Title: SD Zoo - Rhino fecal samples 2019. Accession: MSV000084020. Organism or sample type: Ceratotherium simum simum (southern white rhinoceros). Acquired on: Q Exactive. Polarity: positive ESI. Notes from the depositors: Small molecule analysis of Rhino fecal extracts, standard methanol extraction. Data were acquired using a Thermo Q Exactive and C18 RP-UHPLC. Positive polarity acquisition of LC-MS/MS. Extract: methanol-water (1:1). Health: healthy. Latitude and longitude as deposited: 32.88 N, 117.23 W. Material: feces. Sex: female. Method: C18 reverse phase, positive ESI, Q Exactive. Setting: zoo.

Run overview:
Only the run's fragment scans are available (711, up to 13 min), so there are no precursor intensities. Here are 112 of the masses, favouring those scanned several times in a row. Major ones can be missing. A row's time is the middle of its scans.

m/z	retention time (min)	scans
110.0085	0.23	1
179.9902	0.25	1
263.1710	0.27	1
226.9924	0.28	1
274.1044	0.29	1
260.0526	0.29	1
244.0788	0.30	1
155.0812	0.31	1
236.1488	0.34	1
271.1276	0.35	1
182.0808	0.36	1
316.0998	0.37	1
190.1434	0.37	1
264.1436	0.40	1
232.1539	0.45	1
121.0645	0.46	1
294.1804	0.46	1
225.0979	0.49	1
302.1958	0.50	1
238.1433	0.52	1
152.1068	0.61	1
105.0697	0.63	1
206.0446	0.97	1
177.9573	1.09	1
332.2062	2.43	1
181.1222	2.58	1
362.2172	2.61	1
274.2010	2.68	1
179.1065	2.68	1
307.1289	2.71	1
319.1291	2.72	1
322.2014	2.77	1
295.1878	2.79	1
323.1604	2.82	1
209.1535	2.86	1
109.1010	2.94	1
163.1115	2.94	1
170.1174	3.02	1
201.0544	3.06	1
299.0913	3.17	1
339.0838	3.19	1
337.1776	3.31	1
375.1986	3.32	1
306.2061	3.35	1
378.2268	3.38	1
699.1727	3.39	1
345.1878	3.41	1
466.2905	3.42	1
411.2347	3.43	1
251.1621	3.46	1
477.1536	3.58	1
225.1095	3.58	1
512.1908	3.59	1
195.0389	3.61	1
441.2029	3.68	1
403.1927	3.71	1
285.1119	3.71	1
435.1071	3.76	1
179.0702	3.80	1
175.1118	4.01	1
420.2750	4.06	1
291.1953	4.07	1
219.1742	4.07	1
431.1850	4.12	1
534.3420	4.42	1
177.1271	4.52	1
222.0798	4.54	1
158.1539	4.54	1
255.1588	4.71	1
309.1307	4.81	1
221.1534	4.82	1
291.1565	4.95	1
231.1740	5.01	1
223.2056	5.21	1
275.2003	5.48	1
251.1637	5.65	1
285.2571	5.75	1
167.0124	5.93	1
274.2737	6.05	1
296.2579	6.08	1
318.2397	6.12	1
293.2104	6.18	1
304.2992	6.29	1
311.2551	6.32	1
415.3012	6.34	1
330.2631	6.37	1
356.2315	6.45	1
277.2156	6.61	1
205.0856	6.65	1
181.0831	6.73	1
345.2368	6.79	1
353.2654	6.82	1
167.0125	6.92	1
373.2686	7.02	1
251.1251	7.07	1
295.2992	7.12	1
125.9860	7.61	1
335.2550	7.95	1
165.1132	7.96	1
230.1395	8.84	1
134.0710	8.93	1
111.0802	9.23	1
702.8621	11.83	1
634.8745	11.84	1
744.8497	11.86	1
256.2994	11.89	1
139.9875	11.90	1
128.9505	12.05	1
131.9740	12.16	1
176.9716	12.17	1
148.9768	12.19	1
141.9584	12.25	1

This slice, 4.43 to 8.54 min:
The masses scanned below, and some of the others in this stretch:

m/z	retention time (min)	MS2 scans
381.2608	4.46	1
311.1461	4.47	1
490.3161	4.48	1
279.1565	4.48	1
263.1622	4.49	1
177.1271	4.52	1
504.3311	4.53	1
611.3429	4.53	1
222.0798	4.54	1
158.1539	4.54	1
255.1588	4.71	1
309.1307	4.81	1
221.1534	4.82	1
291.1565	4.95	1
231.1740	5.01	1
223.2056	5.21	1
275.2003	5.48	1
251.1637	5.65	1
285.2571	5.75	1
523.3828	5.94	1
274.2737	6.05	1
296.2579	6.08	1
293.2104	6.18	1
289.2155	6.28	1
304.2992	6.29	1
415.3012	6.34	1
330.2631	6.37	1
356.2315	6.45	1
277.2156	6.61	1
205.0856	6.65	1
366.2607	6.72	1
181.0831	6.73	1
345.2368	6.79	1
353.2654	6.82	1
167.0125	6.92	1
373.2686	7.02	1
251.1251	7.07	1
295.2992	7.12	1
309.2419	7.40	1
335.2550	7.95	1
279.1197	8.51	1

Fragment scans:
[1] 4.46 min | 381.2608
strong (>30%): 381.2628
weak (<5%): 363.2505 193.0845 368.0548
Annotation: Ion formula probably C20H38NaO5+. This scan alone may not settle the call.
Peaks: 363.2505: C20H36NaO4+ (H2O lost); 381.2628: C20H38NaO5+ (precursor)

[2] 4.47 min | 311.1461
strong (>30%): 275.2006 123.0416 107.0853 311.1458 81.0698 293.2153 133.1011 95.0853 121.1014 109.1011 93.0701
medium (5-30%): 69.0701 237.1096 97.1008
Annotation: Ion formula probably C14H24NaO6+. The call may need more than this one scan.
Peaks: 69.0701: C5H9+; 81.0698: C6H9+; 93.0701: C7H9+; 95.0853: C7H11+; 97.1008: C7H13+; 107.0853: C8H11+; 109.1011: C8H13+; 121.1014: C9H13+; 123.0416: C5H8NaO2+; 133.1011: C10H13+; 237.1096: C11H18NaO4+ (C3H6O2 lost); 311.1458: C14H24NaO6+ (precursor)

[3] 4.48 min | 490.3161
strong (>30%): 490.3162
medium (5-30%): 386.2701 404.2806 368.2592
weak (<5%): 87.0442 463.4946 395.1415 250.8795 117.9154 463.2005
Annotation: Ion formula probably C28H44NO6+. This scan alone may not settle the call.

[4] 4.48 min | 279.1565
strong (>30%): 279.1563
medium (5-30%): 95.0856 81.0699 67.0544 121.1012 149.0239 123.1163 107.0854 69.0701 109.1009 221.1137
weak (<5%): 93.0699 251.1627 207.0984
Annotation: Ion formula probably C14H24NaO4+.
Peaks: 67.0544: C5H7+; 69.0701: C5H9+; 81.0699: C6H9+; 93.0699: C7H9+; 95.0856: C7H11+; 107.0854: C8H11+; 109.1009: C8H13+; 121.1012: C9H13+; 123.1163: C9H15+; 207.0984: C10H16NaO3+ (C4H8O lost); 221.1137: C11H18NaO3+ (C3H6O lost); 279.1563: C14H24NaO4+ (precursor)

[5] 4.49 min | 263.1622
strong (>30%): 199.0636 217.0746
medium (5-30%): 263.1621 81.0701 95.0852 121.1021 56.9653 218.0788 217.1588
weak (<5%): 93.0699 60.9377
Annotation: Fragments with one fitting formula: 95.0852 C7H11+, 81.0701 C6H9+.

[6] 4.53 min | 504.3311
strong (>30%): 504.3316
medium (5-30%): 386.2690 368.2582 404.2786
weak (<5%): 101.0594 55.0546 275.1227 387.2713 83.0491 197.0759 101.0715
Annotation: Ion C29H46NO6+, likely [M+H]+ of C29H45NO6; structure open.
Peaks: 55.0546: C4H7+; 83.0491: C5H7O+; 101.0594: C5H9O2+; 368.2582: C24H34NO2+; 386.2690: C24H36NO3+; 404.2786: C24H38NO4+; 504.3316: C29H46NO6+ (precursor)

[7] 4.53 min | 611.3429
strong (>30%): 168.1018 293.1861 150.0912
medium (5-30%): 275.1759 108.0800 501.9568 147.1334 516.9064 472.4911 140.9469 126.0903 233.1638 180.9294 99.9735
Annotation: Ion C33H47N4O7+, likely [M+H]+ of C33H46N4O7; structure open. This scan alone may not settle the call.
Peaks: 108.0800: C7H10N+; 150.0912: C9H12NO+; 168.1018: C9H14NO2+; 233.1638: C14H21N2O+; 275.1759: C16H23N2O2+; 293.1861: C16H25N2O3+

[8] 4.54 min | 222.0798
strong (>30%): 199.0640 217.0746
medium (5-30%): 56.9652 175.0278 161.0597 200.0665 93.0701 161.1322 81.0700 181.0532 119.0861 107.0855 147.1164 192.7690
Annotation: Reads as calcium adduct ion (CaC10H16NO2+).

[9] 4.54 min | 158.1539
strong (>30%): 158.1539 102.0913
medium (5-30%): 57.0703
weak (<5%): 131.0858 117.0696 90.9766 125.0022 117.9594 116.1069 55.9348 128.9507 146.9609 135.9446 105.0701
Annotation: Ion C9H20NO+, likely [M+H]+ of C9H19NO; structure open. This scan alone may not settle the call.
Ranked candidates for C9H19NO [M+H]+: 4% 3-methyl-N-(2-methylpropyl)butanamide, CC(C)CNC(=O)CC(C)C; 4% N,N-dibutylformamide, CCCCN(C=O)CCCC; 4% N-(2-methylpropyl)pentanamide, CCCCC(=O)NCC(C)C; 88% something else
Peaks: 57.0703: C4H9+; 102.0913: C5H12NO+ (C4H8 lost); 158.1539: C9H20NO+ (precursor)

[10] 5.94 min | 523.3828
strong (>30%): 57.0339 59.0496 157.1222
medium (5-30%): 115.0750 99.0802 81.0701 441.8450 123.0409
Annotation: Ion C27H55O9+, likely [M+H]+ of C27H54O9; structure open. Likely class: Organooxygen compounds. This scan alone may not settle the call.
Ranked candidates: 13% PPG (9), CC(O)COC(C)COC(C)COC(C)COC(C)COC(C)COC(C)COC(C)COC(C)CO as [M+H-H2O]+; 11% C=CCOCC(C)OCC(C)OCC(C)OCC(C)OCC(C)OCC(C)OCC(C)OCC(C)O as [M+H]+ (in silico); 3% C=CCOC(C)COC(C)COC(C)COC(C)COC(C)COC(C)COC(C)COC(C)CO as [M+H]+ (in silico); 73% something else
Peaks: 57.0339: C3H5O+; 59.0496: C3H7O+; 81.0701: C6H9+; 99.0802: C6H11O+; 115.0750: C6H11O2+; 157.1222: C9H17O2+

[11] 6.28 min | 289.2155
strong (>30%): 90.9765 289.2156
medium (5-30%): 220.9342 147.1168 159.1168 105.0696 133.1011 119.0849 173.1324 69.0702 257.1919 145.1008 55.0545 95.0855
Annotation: Ion formula probably C19H29O2+. The call may need more than this one scan. Some main peaks are unassigned, so the spectrum may be mixed.

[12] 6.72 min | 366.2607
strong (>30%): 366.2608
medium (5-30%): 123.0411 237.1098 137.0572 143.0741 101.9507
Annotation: Ion formula probably C19H37NNaO4+.
Ranked candidates for C19H37NO4 [M+Na]+: 38% 2-[(2-methylpropan-2-yl)oxycarbonylamino]tetradecanoic acid, CCCCCCCCCCCCC(NC(=O)OC(C)(C)C)C(=O)O; 13% Ser-C16:0, CCCCCCCCCCCCCCCC(=O)NC(CO)C(=O)O; 49% something else
Peaks: 123.0411: C5H8NaO2+; 137.0572: C6H10NaO2+; 237.1098: C11H18NaO4+; 366.2608: C19H37NNaO4+ (precursor)

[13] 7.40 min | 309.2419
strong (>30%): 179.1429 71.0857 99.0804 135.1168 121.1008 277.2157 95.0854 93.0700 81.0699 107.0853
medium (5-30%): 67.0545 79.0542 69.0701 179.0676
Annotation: A weak lead: FA 18:3;O methyl ester, C19H32O3, [M+H]+.
Peaks: 67.0545: C5H7+; 69.0701: C5H9+; 71.0857: C5H11+; 79.0542: C6H7+; 81.0699: C6H9+; 93.0700: C7H9+; 95.0854: C7H11+; 99.0804: C6H11O+; 107.0853: C8H11+; 121.1008: C9H13+; 135.1168: C10H15+; 179.1429: C12H19O+; 277.2157: C18H29O2+ (CH4O lost)

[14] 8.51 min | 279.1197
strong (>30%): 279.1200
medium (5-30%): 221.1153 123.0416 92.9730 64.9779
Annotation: Ion formula probably C13H20NaO5+. This scan alone may not settle the call.
Peaks: 123.0416: C5H8NaO2+; 221.1153: C11H18NaO3+ (C2H2O2 lost); 279.1200: C13H20NaO5+ (precursor)

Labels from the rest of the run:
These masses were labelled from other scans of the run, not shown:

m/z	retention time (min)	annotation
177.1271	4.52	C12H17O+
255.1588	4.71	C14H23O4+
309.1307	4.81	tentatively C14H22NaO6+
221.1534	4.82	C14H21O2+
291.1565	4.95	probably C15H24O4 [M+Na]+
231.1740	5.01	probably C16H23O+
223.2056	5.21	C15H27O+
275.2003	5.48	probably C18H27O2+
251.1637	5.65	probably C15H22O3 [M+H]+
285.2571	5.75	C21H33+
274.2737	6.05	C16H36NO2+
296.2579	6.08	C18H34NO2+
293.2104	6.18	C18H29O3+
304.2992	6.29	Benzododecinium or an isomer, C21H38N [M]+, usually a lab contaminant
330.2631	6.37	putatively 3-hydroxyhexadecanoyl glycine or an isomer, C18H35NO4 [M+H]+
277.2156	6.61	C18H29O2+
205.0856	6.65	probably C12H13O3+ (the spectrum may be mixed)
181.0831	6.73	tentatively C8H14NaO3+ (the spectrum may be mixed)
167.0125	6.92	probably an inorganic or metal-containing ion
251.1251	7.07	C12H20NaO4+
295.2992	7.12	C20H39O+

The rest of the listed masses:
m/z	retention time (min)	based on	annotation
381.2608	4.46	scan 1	tentatively C20H38NaO5+
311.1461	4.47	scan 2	tentatively C14H24NaO6+
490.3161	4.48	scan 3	tentatively C28H44NO6+
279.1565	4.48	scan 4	tentatively C14H24NaO4+
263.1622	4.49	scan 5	no label
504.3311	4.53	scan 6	probably C29H45NO6 [M+H]+
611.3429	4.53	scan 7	probably C33H46N4O7 [M+H]+
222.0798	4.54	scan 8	probably a calcium adduct ion
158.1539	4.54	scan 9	probably C9H19NO [M+H]+
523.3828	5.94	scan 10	probably C27H54O9 [M+H]+
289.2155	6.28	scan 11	tentatively C19H29O2+ (the spectrum may be mixed)
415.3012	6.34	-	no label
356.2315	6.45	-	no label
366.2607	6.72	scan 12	tentatively C19H37NNaO4+
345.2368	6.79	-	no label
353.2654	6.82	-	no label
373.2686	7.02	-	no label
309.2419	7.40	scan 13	tentatively FA 18:3;O methyl ester, C19H32O3 [M+H]+
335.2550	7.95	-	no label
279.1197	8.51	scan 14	tentatively C13H20NaO5+